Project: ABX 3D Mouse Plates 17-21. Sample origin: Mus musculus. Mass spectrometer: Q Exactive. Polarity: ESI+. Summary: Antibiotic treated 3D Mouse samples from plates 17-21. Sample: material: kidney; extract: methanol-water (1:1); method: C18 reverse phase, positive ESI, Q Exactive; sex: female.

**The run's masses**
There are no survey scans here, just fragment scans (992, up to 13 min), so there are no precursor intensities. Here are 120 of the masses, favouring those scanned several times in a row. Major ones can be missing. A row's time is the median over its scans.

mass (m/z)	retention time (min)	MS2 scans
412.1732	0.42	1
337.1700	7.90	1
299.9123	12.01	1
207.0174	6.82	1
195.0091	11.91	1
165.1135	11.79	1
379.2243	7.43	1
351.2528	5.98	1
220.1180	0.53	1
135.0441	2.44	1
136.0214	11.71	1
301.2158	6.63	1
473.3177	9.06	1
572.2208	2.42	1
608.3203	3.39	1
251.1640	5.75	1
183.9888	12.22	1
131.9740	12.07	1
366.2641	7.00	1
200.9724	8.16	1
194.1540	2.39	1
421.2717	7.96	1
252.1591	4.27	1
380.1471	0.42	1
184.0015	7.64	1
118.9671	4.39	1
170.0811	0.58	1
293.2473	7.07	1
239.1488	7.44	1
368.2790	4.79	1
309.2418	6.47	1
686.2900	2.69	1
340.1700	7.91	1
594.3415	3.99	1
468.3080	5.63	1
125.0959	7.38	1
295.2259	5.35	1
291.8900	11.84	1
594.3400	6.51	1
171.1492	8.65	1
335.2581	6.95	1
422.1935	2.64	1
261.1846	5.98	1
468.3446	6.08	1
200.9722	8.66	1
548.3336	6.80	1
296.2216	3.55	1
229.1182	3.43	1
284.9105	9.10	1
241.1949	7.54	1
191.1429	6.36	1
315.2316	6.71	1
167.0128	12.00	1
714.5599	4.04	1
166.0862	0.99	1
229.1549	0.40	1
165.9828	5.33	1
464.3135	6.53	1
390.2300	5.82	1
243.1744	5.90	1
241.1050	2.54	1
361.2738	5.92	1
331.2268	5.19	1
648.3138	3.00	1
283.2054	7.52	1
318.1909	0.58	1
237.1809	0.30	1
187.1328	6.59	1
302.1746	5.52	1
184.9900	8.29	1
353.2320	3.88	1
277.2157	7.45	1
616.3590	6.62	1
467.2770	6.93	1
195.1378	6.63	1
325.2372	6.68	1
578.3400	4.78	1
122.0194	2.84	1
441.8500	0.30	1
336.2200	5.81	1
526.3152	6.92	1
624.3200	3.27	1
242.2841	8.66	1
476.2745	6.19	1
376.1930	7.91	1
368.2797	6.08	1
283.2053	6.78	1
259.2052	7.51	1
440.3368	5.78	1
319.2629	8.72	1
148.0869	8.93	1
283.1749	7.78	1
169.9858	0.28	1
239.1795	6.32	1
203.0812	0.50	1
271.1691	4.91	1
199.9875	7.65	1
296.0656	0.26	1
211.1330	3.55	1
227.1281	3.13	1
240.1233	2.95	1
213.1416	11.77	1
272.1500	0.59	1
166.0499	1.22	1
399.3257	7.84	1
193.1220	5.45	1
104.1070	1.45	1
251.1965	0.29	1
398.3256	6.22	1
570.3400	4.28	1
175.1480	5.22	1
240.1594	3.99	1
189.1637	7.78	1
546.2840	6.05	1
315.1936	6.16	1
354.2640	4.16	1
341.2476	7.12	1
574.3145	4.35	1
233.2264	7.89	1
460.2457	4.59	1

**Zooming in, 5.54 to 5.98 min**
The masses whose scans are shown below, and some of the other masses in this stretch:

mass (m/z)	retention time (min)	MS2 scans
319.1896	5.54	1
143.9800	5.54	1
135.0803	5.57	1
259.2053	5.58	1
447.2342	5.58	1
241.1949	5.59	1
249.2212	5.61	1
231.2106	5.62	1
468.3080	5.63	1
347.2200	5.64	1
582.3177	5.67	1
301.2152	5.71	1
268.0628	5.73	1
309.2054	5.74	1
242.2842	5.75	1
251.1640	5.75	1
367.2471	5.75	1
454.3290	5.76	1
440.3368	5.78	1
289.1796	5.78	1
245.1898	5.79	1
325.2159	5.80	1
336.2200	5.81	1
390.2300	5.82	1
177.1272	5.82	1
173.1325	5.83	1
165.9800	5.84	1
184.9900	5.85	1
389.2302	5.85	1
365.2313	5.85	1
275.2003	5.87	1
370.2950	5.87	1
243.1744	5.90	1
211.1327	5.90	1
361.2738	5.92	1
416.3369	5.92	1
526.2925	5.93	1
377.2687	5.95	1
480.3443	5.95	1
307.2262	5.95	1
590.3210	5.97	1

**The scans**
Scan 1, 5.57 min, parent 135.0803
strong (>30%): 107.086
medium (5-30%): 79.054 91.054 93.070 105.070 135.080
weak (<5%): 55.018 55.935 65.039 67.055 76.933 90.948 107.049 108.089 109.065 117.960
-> The ion is C9H11O+. Likely class: Benzene and substituted derivatives.
Peak formulas, by exact mass: 79.054 C6H7+ (C3H4O lost); 91.054 C7H7+ (C2H4O lost); 93.070 C7H9+ (C2H2O lost); 105.070 C8H9+ (CH2O lost); 107.086 C8H11+ (CO lost); 135.080 precursor

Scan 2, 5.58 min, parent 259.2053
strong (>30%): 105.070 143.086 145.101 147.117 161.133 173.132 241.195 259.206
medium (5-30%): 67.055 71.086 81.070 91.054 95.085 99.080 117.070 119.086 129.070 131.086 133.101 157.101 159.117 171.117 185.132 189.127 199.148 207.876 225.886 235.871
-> The ion is C18H27O+.
Peak formulas, by exact mass: 67.055 C5H7+; 71.086 C5H11+; 81.070 C6H9+; 91.054 C7H7+; 95.085 C7H11+; 99.080 C6H11O+; 105.070 C8H9+; 117.070 C9H9+; 119.086 C9H11+; 129.070 C10H9+; 131.086 C10H11+; 133.101 C10H13+; 143.086 C11H11+; 145.101 C11H13+; 147.117 C11H15+; 157.101 C12H13+; 159.117 C12H15+; 161.133 C12H17+ (C6H10O lost); 171.117 C13H15+ (C5H12O lost); 173.132 C13H17+ (C5H10O lost); 185.132 C14H17+ (C4H10O lost); 189.127 C13H17O+ (C5H10 lost); 199.148 C15H19+ (C3H8O lost); 241.195 C18H25+ (H2O lost); 259.206 precursor

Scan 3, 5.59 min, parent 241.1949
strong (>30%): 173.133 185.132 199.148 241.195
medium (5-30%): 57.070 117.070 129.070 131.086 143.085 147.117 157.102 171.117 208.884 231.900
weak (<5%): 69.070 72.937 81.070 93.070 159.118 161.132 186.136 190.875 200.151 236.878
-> The ion is C18H25+.
Peak formulas, by exact mass: 57.070 C4H9+; 69.070 C5H9+; 93.070 C7H9+; 117.070 C9H9+; 129.070 C10H9+; 131.086 C10H11+; 143.085 C11H11+ (C7H14 lost); 147.117 C11H15+ (C7H10 lost); 157.102 C12H13+ (C6H12 lost); 159.118 C12H15+ (C6H10 lost); 161.132 C12H17+ (C6H8 lost); 171.117 C13H15+ (C5H10 lost); 173.133 C13H17+ (C5H8 lost); 185.132 C14H17+ (C4H8 lost); 199.148 C15H19+ (C3H6 lost); 241.195 precursor

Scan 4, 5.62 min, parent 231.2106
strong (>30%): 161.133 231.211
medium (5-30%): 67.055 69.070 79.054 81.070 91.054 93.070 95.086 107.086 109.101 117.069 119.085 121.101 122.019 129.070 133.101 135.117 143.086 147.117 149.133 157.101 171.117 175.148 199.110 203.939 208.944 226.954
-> The ion is C17H27+.
Peak formulas, by exact mass: 67.055 C5H7+; 69.070 C5H9+; 79.054 C6H7+; 81.070 C6H9+; 91.054 C7H7+; 93.070 C7H9+; 95.086 C7H11+; 107.086 C8H11+; 109.101 C8H13+; 117.069 C9H9+; 119.085 C9H11+; 121.101 C9H13+; 133.101 C10H13+ (C7H14 lost); 135.117 C10H15+ (C7H12 lost); 147.117 C11H15+ (C6H12 lost); 149.133 C11H17+ (C6H10 lost); 161.133 C12H17+ (C5H10 lost); 175.148 C13H19+ (C4H8 lost); 231.211 precursor

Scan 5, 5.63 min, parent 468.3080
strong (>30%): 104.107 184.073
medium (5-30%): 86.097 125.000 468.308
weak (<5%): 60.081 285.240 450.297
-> [M+H]+ of LPC 14:0, C22H46NO7P (rule-based lipid annotation).
Peak formulas, by exact mass: 60.081 C3H10N+; 86.097 C5H12N+; 104.107 C5H14NO+; 125.000 C2H6O4P+; 184.073 C5H15NO4P+; 450.297 C22H45NO6P+ (H2O lost); 468.308 precursor

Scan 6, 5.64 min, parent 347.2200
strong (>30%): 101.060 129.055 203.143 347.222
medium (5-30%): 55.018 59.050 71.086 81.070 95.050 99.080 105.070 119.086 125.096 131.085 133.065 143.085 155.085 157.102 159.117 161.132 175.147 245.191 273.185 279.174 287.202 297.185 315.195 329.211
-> The ion is C21H31O4+.
Peak formulas, by exact mass: 55.018 C3H3O+; 59.050 C3H7O+; 71.086 C5H11+; 81.070 C6H9+; 95.050 C6H7O+; 99.080 C6H11O+; 101.060 C5H9O2+; 105.070 C8H9+; 119.086 C9H11+; 125.096 C8H13O+; 129.055 C6H9O3+; 131.085 C10H11+; 133.065 C9H9O+; 143.085 C11H11+; 155.085 C12H11+; 157.102 C12H13+; 159.117 C12H15+; 161.132 C12H17+; 175.147 C13H19+; 203.143 C14H19O+; 273.185 C18H25O2+ (C3H6O2 lost); 279.174 C20H23O+; 297.185 C20H25O2+; 315.195 C20H27O3+ (CH4O lost); 329.211 C21H29O3+ (H2O lost); 347.222 precursor

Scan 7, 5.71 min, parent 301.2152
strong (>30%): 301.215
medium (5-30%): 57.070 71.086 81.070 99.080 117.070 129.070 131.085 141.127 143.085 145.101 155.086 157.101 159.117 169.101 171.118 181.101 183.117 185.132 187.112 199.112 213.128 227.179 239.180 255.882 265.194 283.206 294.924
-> The ion is C20H29O2+.
Peak formulas, by exact mass: 57.070 C4H9+; 71.086 C5H11+; 81.070 C6H9+; 99.080 C6H11O+; 117.070 C9H9+; 129.070 C10H9+; 131.085 C10H11+; 141.127 C9H17O+; 143.085 C11H11+; 145.101 C11H13+; 155.086 C12H11+; 157.101 C12H13+; 159.117 C12H15+; 169.101 C13H13+; 171.118 C13H15+; 183.117 C14H15+; 185.132 C14H17+; 187.112 C13H15O+; 199.112 C14H15O+; 213.128 C15H17O+ (C5H12O lost); 227.179 C17H23+ (C3H6O2 lost); 239.180 C18H23+ (C2H6O2 lost); 265.194 C20H25+ (2 H2O lost); 283.206 C20H27O+ (H2O lost); 301.215 precursor

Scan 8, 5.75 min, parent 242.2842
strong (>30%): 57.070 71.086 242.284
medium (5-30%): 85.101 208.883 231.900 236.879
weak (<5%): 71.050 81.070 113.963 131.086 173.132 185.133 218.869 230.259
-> The ion is C16H36N+. Likely class: Organonitrogen compounds.
Peak formulas, by exact mass: 57.070 C4H9+; 71.086 C5H11+; 85.101 C6H13+; 242.284 precursor

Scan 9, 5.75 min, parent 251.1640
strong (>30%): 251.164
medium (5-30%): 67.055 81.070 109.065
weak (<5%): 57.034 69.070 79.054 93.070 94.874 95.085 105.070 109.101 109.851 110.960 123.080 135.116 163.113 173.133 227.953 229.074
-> The ion is C15H23O3+.
Peak formulas, by exact mass: 57.034 C3H5O+; 67.055 C5H7+; 69.070 C5H9+; 79.054 C6H7+; 81.070 C6H9+; 93.070 C7H9+; 95.085 C7H11+; 105.070 C8H9+; 109.065 C7H9O+; 109.101 C8H13+; 123.080 C8H11O+; 135.116 C10H15+; 173.133 C13H17+ (C2H6O3 lost); 251.164 precursor

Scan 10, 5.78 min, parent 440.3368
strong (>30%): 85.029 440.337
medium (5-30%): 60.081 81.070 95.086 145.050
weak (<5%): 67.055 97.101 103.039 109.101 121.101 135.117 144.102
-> acylcarnitine; CAR 18:2;O; C25H45NO5; [M+H]+.
Peak formulas, by exact mass: 60.081 C3H10N+; 67.055 C5H7+; 81.070 C6H9+; 85.029 C4H5O2+; 95.086 C7H11+; 144.102 C7H14NO2+; 145.050 C6H9O4+; 440.337 precursor

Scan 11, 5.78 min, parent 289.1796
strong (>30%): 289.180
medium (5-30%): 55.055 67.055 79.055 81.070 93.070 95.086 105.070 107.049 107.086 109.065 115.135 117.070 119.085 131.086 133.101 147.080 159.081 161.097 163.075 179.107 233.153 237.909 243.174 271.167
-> The ion is C18H25O3+.
Peak formulas, by exact mass: 55.055 C4H7+; 67.055 C5H7+; 79.055 C6H7+; 81.070 C6H9+; 93.070 C7H9+; 95.086 C7H11+; 105.070 C8H9+; 107.049 C7H7O+; 107.086 C8H11+; 109.065 C7H9O+; 117.070 C9H9+; 119.085 C9H11+; 131.086 C10H11+; 133.101 C10H13+; 147.080 C10H11O+; 159.081 C11H11O+; 161.097 C11H13O+; 163.075 C10H11O2+; 179.107 C11H15O2+; 233.153 C15H21O2+ (C3H4O lost); 243.174 C17H23O+ (CH2O2 lost); 289.180 precursor

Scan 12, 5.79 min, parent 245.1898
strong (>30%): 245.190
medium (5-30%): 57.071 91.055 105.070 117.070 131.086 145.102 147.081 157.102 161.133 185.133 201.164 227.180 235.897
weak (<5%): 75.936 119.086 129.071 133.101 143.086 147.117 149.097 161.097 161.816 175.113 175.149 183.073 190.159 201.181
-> The ion is C17H25O+.
Structure candidates for C17H26O2 [M+H-H2O]+, most likely first: 5-(4-hexylphenyl)pentanoic acid, CCCCCCc1ccc(CCCCC(=O)O)cc1: 6%; 6-(4-pentylphenyl)hexanoic acid, CCCCCc1ccc(CCCCCC(=O)O)cc1: 5%; not listed: 89%
Peak formulas, by exact mass: 57.071 C4H9+; 91.055 C7H7+; 105.070 C8H9+; 117.070 C9H9+; 119.086 C9H11+; 129.071 C10H9+; 131.086 C10H11+; 133.101 C10H13+; 143.086 C11H11+; 145.102 C11H13+; 147.081 C10H11O+ (C7H14 lost); 147.117 C11H15+ (C6H10O lost); 149.097 C10H13O+ (C7H12 lost); 157.102 C12H13+ (C5H12O lost); 161.097 C11H13O+ (C6H12 lost); 161.133 C12H17+ (C5H8O lost); 185.133 C14H17+ (C3H8O lost); 201.164 C15H21+ (C2H4O lost); 227.180 C17H23+ (H2O lost); 245.190 precursor

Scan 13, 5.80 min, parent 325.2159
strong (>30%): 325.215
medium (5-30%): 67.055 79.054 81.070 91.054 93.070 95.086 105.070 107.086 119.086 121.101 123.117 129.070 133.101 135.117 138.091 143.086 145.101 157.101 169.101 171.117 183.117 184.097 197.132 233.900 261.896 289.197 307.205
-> The ion is C22H29O2+.
Peak formulas, by exact mass: 67.055 C5H7+; 79.054 C6H7+; 81.070 C6H9+; 91.054 C7H7+; 93.070 C7H9+; 95.086 C7H11+; 105.070 C8H9+; 107.086 C8H11+; 119.086 C9H11+; 121.101 C9H13+; 123.117 C9H15+; 129.070 C10H9+; 133.101 C10H13+; 135.117 C10H15+; 143.086 C11H11+; 145.101 C11H13+; 157.101 C12H13+; 169.101 C13H13+; 171.117 C13H15+; 183.117 C14H15+; 197.132 C15H17+; 307.205 C22H27O+ (H2O lost); 325.215 precursor

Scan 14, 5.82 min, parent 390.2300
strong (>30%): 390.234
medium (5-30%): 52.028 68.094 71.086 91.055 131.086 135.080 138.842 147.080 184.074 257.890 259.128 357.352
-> By mass alone: 135.080 C9H11O+, 131.086 C10H11+, 91.055 C7H7+, 71.086 C5H11+.

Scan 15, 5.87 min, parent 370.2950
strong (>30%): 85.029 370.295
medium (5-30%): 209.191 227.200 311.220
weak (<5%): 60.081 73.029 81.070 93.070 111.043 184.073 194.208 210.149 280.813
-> [M+H]+ of CAR 14:1, C21H39NO4 (rule-based lipid annotation).
Peak formulas, by exact mass: 85.029 C4H5O2+; 209.191 C14H25O+; 227.200 C14H27O2+; 370.295 precursor

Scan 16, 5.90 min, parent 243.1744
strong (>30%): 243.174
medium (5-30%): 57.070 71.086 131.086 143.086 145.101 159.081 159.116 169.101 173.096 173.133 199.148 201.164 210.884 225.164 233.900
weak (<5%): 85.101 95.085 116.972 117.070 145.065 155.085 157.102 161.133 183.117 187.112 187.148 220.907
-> The ion is C17H23O+.
Peak formulas, by exact mass: 57.070 C4H9+; 71.086 C5H11+; 85.101 C6H13+; 95.085 C7H11+; 117.070 C9H9+; 131.086 C10H11+; 143.086 C11H11+; 145.065 C10H9O+ (C7H14 lost); 145.101 C11H13+ (C6H10O lost); 155.085 C12H11+ (C5H12O lost); 157.102 C12H13+ (C5H10O lost); 159.081 C11H11O+ (C6H12 lost); 159.116 C12H15+ (C5H8O lost); 161.133 C12H17+ (C5H6O lost); 169.101 C13H13+ (C4H10O lost); 173.096 C12H13O+ (C5H10 lost); 173.133 C13H17+ (C4H6O lost); 183.117 C14H15+ (C3H8O lost); 187.112 C13H15O+ (C4H8 lost); 187.148 C14H19+ (C3H4O lost); 199.148 C15H19+ (C2H4O lost); 201.164 C15H21+ (C2H2O lost); 225.164 C17H21+ (H2O lost); 243.174 precursor

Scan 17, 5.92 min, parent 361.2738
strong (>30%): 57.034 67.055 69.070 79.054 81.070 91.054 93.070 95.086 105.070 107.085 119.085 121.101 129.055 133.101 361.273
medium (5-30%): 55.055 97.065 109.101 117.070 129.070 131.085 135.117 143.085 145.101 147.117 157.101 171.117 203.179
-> The ion is C23H37O3+.
Peak formulas, by exact mass: 55.055 C4H7+; 57.034 C3H5O+; 67.055 C5H7+; 69.070 C5H9+; 79.054 C6H7+; 81.070 C6H9+; 91.054 C7H7+; 93.070 C7H9+; 95.086 C7H11+; 97.065 C6H9O+; 105.070 C8H9+; 107.085 C8H11+; 109.101 C8H13+; 117.070 C9H9+; 119.085 C9H11+; 121.101 C9H13+; 129.055 C6H9O3+; 129.070 C10H9+; 131.085 C10H11+; 133.101 C10H13+; 135.117 C10H15+; 143.085 C11H11+; 145.101 C11H13+; 147.117 C11H15+; 157.101 C12H13+; 171.117 C13H15+; 203.179 C15H23+; 361.273 precursor

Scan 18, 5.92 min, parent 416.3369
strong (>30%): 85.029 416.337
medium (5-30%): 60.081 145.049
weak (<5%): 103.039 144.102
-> Lipid: CAR 16:0;O (C23H45NO5, [M+H]+).
Peak formulas, by exact mass: 60.081 C3H10N+; 85.029 C4H5O2+; 145.049 C6H9O4+; 416.337 precursor

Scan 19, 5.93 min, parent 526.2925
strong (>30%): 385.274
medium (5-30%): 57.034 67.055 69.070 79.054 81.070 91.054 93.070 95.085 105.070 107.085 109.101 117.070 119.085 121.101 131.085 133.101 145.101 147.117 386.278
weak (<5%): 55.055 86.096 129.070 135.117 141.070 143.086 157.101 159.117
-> Level 3: LPE 22:6 | C27H44NO7P | [M+H]+.
Peak formulas, by exact mass: 55.055 C4H7+; 57.034 C3H5O+; 67.055 C5H7+; 69.070 C5H9+; 79.054 C6H7+; 81.070 C6H9+; 91.054 C7H7+; 93.070 C7H9+; 95.085 C7H11+; 105.070 C8H9+; 107.085 C8H11+; 109.101 C8H13+; 117.070 C9H9+; 119.085 C9H11+; 121.101 C9H13+; 129.070 C10H9+; 131.085 C10H11+; 133.101 C10H13+; 143.086 C11H11+; 145.101 C11H13+; 147.117 C11H15+; 159.117 C12H15+; 385.274 C25H37O3+

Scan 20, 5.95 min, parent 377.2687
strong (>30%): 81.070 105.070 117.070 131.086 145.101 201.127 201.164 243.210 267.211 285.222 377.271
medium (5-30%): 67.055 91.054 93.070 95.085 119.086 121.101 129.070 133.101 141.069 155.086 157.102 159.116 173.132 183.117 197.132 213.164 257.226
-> Level 4: C23H37O4+.
Peak formulas, by exact mass: 67.055 C5H7+; 81.070 C6H9+; 91.054 C7H7+; 93.070 C7H9+; 95.085 C7H11+; 105.070 C8H9+; 117.070 C9H9+; 119.086 C9H11+; 121.101 C9H13+; 129.070 C10H9+; 131.086 C10H11+; 133.101 C10H13+; 141.069 C11H9+; 145.101 C11H13+; 155.086 C12H11+; 157.102 C12H13+; 159.116 C12H15+; 173.132 C13H17+; 183.117 C14H15+; 197.132 C15H17+; 201.127 C14H17O+; 201.164 C15H21+; 213.164 C16H21+; 257.226 C19H29+; 267.211 C20H27+; 285.222 C20H29O+ (C3H8O3 lost); 377.271 precursor

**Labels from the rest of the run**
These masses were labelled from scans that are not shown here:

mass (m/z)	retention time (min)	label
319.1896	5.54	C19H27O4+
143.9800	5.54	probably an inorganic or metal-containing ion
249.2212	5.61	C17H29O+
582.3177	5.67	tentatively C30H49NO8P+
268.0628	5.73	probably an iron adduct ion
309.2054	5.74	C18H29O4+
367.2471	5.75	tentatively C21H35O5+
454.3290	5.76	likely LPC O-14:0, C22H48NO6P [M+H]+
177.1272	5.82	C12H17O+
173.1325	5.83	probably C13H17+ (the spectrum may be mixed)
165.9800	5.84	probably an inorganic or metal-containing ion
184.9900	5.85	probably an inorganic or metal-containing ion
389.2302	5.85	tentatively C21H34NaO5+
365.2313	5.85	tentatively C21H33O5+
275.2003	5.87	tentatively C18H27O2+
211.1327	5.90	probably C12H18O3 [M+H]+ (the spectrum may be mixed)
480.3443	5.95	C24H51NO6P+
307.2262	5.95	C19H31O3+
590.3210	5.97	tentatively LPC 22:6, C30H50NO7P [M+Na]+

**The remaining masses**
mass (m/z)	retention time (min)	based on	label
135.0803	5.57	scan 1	C9H11O+
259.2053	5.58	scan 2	C18H27O+
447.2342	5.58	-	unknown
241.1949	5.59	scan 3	C18H25+
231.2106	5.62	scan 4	C17H27+
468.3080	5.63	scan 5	LPC 14:0, C22H46NO7P [M+H]+
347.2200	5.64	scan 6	C21H31O4+
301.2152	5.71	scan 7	C20H29O2+
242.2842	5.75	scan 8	C16H36N+
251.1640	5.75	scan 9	C15H23O3+
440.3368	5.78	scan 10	CAR 18:2;O, C25H45NO5 [M+H]+
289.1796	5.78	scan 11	C18H25O3+
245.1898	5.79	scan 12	C17H25O+
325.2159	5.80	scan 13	C22H29O2+
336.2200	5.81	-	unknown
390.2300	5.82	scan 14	unknown
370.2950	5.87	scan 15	CAR 14:1, C21H39NO4 [M+H]+
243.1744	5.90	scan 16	C17H23O+
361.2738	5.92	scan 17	C23H37O3+
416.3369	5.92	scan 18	CAR 16:0;O, C23H45NO5 [M+H]+
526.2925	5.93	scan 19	LPE 22:6, C27H44NO7P [M+H]+
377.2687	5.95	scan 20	C23H37O4+